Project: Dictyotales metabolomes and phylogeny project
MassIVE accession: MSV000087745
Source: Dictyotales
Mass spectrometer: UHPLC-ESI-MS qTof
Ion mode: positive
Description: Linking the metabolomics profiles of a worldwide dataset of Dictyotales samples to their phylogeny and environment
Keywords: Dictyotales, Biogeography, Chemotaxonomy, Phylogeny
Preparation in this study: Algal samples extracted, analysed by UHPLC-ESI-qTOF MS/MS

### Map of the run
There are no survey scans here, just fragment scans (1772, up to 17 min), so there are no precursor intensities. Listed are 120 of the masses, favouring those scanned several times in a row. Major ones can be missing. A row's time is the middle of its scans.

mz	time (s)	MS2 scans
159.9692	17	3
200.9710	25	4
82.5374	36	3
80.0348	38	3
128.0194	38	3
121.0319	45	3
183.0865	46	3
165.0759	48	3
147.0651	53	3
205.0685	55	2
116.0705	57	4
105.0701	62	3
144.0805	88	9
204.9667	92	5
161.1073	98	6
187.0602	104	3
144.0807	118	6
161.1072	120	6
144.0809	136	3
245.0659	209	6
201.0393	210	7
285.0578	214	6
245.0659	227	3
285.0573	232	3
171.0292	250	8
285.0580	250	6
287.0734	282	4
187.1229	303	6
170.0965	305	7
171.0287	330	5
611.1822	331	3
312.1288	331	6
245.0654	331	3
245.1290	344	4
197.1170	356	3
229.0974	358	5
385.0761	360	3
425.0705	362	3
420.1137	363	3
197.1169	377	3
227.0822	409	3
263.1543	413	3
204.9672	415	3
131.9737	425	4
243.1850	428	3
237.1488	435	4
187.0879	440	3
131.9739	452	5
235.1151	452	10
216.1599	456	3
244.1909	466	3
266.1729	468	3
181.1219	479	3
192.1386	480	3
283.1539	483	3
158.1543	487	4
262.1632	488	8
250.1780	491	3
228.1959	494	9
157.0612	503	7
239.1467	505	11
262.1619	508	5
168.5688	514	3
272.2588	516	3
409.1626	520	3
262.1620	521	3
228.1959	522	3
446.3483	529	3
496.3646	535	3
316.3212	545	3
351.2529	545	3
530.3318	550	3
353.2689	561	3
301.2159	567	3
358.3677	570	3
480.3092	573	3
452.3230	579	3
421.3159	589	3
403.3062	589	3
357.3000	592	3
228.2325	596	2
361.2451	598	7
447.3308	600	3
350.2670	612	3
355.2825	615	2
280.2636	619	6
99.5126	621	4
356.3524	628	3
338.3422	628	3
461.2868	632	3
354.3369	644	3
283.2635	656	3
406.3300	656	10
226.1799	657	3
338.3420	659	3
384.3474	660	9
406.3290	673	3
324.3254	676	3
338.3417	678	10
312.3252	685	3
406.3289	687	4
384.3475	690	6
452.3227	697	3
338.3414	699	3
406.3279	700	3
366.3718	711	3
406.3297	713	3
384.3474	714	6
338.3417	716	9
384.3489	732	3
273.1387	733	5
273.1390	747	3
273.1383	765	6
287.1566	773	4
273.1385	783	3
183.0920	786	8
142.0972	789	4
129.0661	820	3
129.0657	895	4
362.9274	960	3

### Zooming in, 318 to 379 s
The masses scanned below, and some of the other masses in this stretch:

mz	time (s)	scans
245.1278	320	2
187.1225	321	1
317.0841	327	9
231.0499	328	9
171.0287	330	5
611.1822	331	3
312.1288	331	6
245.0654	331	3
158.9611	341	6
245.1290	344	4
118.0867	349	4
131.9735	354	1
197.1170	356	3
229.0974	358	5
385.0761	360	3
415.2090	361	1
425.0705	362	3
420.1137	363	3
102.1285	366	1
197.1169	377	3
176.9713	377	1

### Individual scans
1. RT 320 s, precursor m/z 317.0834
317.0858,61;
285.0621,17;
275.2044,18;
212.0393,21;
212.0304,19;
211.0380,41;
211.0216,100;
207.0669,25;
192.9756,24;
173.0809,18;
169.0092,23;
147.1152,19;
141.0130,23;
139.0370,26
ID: Best ion formula, uncertain: C11H18NaO9+.

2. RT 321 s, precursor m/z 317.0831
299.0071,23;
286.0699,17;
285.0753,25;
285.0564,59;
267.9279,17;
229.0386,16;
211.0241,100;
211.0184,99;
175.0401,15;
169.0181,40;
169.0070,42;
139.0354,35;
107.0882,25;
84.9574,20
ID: Mass differences fit CH4O to 285.0564.

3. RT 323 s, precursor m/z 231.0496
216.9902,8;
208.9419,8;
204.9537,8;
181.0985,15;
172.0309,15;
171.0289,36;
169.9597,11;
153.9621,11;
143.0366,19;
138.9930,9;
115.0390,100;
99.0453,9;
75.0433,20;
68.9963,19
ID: Best ion formula, uncertain: C9H11O7+. (p = 0.82).
Annotated peaks: m/z 171.0289 C7H7O5+ | m/z 115.0390 C5H7O3+ | m/z 75.0433 C3H7O2+ | m/z 68.9963 C3HO2+

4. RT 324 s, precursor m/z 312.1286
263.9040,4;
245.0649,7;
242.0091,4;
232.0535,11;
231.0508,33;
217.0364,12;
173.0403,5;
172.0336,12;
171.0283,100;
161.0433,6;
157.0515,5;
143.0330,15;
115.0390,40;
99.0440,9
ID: Best ion formula, uncertain: C11H22NO9+. (p = 0.58).
Ranked candidates for C11H18O9 [M+NH4]+: 0.26 COC(=O)C(OC)(OC)C1OC(=O)C(OC)(OC)C1O | 0.74 none of these
Annotated peaks: m/z 245.0649 C10H13O7+ | m/z 231.0508 C9H11O7+ | m/z 171.0283 C7H7O5+ | m/z 143.0330 C6H7O4+ | m/z 115.0390 C5H7O3+ | m/z 99.0440 C5H7O2+

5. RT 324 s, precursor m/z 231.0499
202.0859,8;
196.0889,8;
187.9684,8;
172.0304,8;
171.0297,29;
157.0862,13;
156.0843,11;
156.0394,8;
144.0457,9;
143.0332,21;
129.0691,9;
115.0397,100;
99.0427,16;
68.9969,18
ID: Best ion formula, uncertain: C9H11O7+. (p = 0.61).
Annotated peaks: m/z 171.0297 C7H7O5+ | m/z 143.0332 C6H7O4+ | m/z 115.0397 C5H7O3+ | m/z 68.9969 C3HO2+

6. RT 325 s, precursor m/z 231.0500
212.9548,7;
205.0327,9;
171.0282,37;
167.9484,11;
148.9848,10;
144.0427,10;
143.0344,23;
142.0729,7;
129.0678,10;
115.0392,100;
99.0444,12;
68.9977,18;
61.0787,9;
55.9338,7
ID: Best ion formula, uncertain: C9H11O7+. (p = 0.69).
Annotated peaks: m/z 171.0282 C7H7O5+ | m/z 143.0344 C6H7O4+ | m/z 115.0392 C5H7O3+ | m/z 99.0444 C5H7O2+ | m/z 68.9977 C3HO2+

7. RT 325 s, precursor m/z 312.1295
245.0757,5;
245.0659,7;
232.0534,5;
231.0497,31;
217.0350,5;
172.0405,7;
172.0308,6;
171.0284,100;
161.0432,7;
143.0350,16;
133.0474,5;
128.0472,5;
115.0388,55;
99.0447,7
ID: Best ion formula, uncertain: C11H22NO9+. (p = 0.58).
Ranked candidates for C11H18O9 [M+NH4]+: 0.26 COC(=O)C(OC)(OC)C1OC(=O)C(OC)(OC)C1O | 0.74 none of these
Annotated peaks: m/z 245.0659 C10H13O7+ | m/z 231.0497 C9H11O7+ | m/z 217.0350 C8H9O7+ | m/z 171.0284 C7H7O5+ | m/z 115.0388 C5H7O3+ | m/z 99.0447 C5H7O2+

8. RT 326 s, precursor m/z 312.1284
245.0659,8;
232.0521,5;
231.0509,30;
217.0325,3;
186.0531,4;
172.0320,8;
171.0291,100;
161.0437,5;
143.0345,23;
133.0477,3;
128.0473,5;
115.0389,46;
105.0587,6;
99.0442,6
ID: Best ion formula, uncertain: C11H22NO9+. (p = 0.58).
Ranked candidates for C11H18O9 [M+NH4]+: 0.26 COC(=O)C(OC)(OC)C1OC(=O)C(OC)(OC)C1O | 0.74 none of these
Annotated peaks: m/z 245.0659 C10H13O7+ | m/z 231.0509 C9H11O7+ | m/z 171.0291 C7H7O5+ | m/z 161.0437 C6H9O5+ | m/z 143.0345 C6H7O4+ | m/z 115.0389 C5H7O3+ | m/z 99.0442 C5H7O2+

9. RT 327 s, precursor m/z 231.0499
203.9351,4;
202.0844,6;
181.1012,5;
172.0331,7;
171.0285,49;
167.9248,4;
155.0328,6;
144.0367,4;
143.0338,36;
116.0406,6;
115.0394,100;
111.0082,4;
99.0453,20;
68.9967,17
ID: Best ion formula, uncertain: C9H11O7+. A better scan would help confirm this. (p = 0.81).
Annotated peaks: m/z 171.0285 C7H7O5+ | m/z 143.0338 C6H7O4+ | m/z 115.0394 C5H7O3+ | m/z 111.0082 C5H3O3+ | m/z 68.9967 C3HO2+

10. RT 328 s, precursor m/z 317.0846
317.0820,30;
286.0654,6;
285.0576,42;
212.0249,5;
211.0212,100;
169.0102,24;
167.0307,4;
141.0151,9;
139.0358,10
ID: Ranked ion formulas (unconfirmed): C11H18NaO9+, score 0.10.

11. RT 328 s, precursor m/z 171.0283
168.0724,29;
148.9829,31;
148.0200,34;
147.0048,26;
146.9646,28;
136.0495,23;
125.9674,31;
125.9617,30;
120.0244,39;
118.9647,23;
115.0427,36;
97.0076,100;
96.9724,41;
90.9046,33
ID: No confident match or formula.

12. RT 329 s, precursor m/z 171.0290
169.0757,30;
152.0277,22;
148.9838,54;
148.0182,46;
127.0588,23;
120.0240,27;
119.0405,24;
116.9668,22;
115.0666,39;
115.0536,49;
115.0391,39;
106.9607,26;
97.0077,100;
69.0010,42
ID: Ion formula C7H7O5+; adduct and structure open. Possibly formed in the source. Some main peaks are unassigned, so the spectrum may be mixed.

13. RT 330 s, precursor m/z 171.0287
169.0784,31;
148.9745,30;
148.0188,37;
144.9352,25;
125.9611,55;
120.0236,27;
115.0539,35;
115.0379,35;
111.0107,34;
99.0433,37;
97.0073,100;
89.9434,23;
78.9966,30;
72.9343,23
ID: Ion formula C7H7O5+; adduct and structure open. Possibly formed in the source. Some main peaks are unassigned, so the spectrum may be mixed.

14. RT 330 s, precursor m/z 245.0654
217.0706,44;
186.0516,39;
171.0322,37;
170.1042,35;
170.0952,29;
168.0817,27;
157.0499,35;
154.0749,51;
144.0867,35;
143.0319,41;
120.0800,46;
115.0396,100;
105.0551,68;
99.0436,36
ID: Mass differences fit CO to 217.0706. Small ions: 115.0396 C5H7O3+, 105.0551 C4H9O3+.

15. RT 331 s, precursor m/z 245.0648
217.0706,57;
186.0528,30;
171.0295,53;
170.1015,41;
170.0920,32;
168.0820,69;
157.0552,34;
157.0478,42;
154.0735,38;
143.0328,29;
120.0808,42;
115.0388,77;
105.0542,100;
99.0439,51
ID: Mass differences fit CO to 217.0706. Small ions: 115.0388 C5H7O3+, 105.0542 C4H9O3+.

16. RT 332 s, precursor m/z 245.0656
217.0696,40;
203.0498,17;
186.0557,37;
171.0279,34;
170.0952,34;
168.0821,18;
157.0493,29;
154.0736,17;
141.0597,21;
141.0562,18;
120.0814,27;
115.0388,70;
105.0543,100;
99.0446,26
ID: Small ions: 115.0388 C5H7O3+, 105.0543 C4H9O3+, 99.0446 C5H7O2+.

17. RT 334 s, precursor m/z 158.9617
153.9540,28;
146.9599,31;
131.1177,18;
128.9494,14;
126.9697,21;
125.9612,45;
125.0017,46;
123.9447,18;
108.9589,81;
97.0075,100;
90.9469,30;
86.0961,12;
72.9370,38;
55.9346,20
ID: Likely salt cluster ion. (p = 0.80)

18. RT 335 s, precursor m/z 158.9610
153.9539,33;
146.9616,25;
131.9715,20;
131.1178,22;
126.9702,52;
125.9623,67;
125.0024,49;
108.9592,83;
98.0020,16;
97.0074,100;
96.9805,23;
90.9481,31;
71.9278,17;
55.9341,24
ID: Likely inorganic or metal-containing ion. (p = 0.80)

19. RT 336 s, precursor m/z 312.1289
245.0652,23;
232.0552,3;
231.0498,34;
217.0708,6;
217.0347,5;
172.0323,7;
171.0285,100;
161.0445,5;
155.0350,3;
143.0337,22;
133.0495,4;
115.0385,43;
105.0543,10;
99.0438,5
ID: Best ion formula, uncertain: C11H22NO9+. (p = 0.58).
Ranked candidates for C11H18O9 [M+NH4]+: 0.26 COC(=O)C(OC)(OC)C1OC(=O)C(OC)(OC)C1O | 0.74 none of these
Annotated peaks: m/z 245.0652 C10H13O7+ | m/z 231.0498 C9H11O7+ | m/z 217.0708 C9H13O6+ | m/z 217.0347 C8H9O7+ | m/z 171.0285 C7H7O5+ | m/z 161.0445 C6H9O5+ | m/z 143.0337 C6H7O4+ | m/z 133.0495 C5H9O4+ | m/z 115.0385 C5H7O3+ | m/z 105.0543 C4H9O3+ | m/z 99.0438 C5H7O2+

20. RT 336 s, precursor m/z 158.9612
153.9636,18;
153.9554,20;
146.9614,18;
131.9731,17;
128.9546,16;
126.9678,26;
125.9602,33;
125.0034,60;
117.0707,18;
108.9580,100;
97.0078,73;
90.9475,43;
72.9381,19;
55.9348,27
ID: Likely inorganic or metal-containing ion. (p = 0.80)

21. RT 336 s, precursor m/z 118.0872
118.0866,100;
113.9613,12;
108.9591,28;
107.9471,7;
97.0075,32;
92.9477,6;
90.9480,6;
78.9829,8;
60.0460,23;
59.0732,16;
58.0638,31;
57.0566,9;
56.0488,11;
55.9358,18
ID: Small ions: 56.0488 C3H6N+.

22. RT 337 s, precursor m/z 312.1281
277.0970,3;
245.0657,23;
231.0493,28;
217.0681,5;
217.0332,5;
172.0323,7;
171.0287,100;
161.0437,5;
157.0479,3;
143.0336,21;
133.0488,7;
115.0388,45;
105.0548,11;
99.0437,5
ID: Best ion formula, uncertain: C11H22NO9+. (p = 0.58).
Ranked candidates for C11H18O9 [M+NH4]+: 0.26 COC(=O)C(OC)(OC)C1OC(=O)C(OC)(OC)C1O | 0.74 none of these
Annotated peaks: m/z 245.0657 C10H13O7+ | m/z 231.0493 C9H11O7+ | m/z 217.0332 C8H9O7+ | m/z 171.0287 C7H7O5+ | m/z 161.0437 C6H9O5+ | m/z 143.0336 C6H7O4+ | m/z 133.0488 C5H9O4+ | m/z 115.0388 C5H7O3+ | m/z 105.0548 C4H9O3+ | m/z 99.0437 C5H7O2+

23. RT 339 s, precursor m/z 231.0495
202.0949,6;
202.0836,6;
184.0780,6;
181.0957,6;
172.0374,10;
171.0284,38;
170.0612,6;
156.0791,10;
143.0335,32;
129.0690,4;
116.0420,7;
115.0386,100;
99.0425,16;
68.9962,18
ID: Best ion formula, uncertain: C9H11O7+. A better scan would help confirm this. (p = 0.78).
Annotated peaks: m/z 171.0284 C7H7O5+ | m/z 143.0335 C6H7O4+ | m/z 115.0386 C5H7O3+ | m/z 68.9962 C3HO2+

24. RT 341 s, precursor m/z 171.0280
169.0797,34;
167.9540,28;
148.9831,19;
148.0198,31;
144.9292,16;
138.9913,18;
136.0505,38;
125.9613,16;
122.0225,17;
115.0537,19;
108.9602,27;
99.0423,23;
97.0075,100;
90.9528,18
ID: Best ion formula, uncertain: C7H7O5+. Possibly formed in the source. Some main peaks are unassigned, so the spectrum may be mixed.

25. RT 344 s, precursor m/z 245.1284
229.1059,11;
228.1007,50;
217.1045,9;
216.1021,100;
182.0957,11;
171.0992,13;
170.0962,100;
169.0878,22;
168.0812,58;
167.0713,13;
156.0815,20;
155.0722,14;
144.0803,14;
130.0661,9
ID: Likely formula C14H16N2O2 ([M+H]+, ion C14H17N2O2+). (p = 0.97).
Ranked candidates for C14H16N2O2 [M+H]+: 0.49 O=C(O)CCC1NCCc2c1[nH]c1ccccc21 | 0.51 none of these
Annotated peaks: m/z 228.1007 C14H14NO2+ | m/z 216.1021 C13H14NO2+ | m/z 182.0957 C13H12N+ | m/z 170.0962 C12H12N+ | m/z 169.0878 C12H11N+• | m/z 168.0812 C12H10N+ | m/z 156.0815 C11H10N+ | m/z 155.0722 C11H9N+• | m/z 144.0803 C10H10N+ | m/z 130.0661 C9H8N+

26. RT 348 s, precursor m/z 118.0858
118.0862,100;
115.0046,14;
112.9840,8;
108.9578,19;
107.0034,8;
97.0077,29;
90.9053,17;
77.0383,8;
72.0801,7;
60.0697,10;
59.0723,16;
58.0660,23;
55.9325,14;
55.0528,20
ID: Ion formula C5H12NO2+; adduct and structure open.

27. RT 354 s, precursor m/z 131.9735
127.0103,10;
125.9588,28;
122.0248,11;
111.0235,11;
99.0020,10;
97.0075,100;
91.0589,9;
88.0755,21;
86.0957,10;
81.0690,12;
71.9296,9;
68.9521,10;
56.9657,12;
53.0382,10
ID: No confident match or formula.

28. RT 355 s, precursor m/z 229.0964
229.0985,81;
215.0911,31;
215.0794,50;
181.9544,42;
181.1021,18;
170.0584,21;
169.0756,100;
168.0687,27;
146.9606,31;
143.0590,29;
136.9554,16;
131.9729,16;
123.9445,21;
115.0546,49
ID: Likely formula C13H12N2O2 ([M+H]+, ion C13H13N2O2+).

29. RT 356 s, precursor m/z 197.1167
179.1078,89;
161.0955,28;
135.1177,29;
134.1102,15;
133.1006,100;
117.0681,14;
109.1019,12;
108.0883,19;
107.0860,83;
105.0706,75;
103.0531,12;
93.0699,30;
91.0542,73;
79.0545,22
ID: Likely Loliolide, CC1(C)CC(O)CC2(C)OC(=O)C=C12 (C11H16O3, [M+H]+). (p = 0.85).
Ranked candidates for C11H16O3 [M+H]+: 0.85 Loliolide, CC1(C)CC(O)CC2(C)OC(=O)C=C12 | 0.15 none of these
Annotated peaks: m/z 161.0955 C11H13O+ | m/z 135.1177 C10H15+ | m/z 133.1006 C10H13+ | m/z 109.1019 C8H13+ | m/z 107.0860 C8H11+ | m/z 105.0706 C8H9+ | m/z 93.0699 C7H9+ | m/z 91.0542 C7H7+ | m/z 79.0545 C6H7+

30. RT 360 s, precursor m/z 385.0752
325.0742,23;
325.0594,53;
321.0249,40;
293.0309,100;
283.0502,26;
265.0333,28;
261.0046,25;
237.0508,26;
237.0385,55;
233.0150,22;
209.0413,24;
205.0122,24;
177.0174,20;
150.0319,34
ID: Best ion formula, uncertain: C16H17O11+.

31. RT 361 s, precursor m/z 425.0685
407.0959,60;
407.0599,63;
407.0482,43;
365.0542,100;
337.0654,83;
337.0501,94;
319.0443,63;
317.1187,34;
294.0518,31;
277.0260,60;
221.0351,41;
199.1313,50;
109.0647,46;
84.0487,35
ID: Mass differences fit H2O to 407.0599.

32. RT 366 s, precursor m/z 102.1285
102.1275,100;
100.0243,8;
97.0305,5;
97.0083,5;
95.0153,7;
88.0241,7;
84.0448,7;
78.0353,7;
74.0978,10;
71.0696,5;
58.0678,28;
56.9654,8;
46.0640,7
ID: Mass differences fit C2H4 to 74.0978.

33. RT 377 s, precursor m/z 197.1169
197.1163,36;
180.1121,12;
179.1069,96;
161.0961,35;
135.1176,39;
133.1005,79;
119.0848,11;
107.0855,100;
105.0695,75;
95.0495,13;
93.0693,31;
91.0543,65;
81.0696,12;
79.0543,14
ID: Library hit: Loliolide; C11H16O3; [M+H]+; CC1(C)CC(O)CC2(C)OC(=O)C=C12. Class: Organoheterocyclic compounds / Benzofurans.
Annotated peaks: m/z 197.1163 C11H17O3+ (precursor) | m/z 179.1069 C11H15O2+ | m/z 161.0961 C11H13O+ | m/z 135.1176 C10H15+ | m/z 133.1005 C10H13+ | m/z 119.0848 C9H11+ | m/z 107.0855 C8H11+ | m/z 105.0695 C8H9+ | m/z 95.0495 C6H7O+ | m/z 93.0693 C7H9+ | m/z 91.0543 C7H7+ | m/z 81.0696 C6H9+ | m/z 79.0543 C6H7+

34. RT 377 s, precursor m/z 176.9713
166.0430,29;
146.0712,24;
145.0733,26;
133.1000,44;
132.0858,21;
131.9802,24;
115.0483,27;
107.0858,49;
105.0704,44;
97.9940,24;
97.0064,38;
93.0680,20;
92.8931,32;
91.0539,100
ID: Mass differences fit HPO3 to 97.0064.

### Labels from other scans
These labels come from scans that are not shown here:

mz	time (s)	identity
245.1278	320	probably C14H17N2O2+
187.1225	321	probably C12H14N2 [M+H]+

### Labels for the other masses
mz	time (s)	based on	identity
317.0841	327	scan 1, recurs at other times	tentatively C11H18NaO9+ (perhaps background, or a peak's tail)
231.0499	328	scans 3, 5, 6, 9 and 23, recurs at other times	tentatively C9H11O7+ (perhaps background, or a peak's tail)
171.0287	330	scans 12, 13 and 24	probably C7H7O5+ (the spectrum may be mixed)
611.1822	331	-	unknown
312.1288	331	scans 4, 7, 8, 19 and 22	tentatively C11H22NO9+
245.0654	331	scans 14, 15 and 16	unknown
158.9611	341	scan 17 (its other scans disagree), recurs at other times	probably a salt cluster ion (perhaps background, or a peak's tail)
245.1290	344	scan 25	probably C14H16N2O2 [M+H]+
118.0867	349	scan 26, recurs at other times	probably C5H12NO2+ (perhaps background, or a peak's tail)
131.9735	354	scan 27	unknown
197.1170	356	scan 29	likely Loliolide, C11H16O3 [M+H]+
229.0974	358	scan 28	probably C13H12N2O2 [M+H]+
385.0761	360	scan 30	tentatively C16H17O11+
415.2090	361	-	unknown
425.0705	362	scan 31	unknown
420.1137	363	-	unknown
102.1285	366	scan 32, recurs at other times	unknown (perhaps background, or a peak's tail)
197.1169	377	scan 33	putatively Loliolide, C11H16O3 [M+H]+
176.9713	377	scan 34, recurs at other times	unknown (perhaps background, or a peak's tail)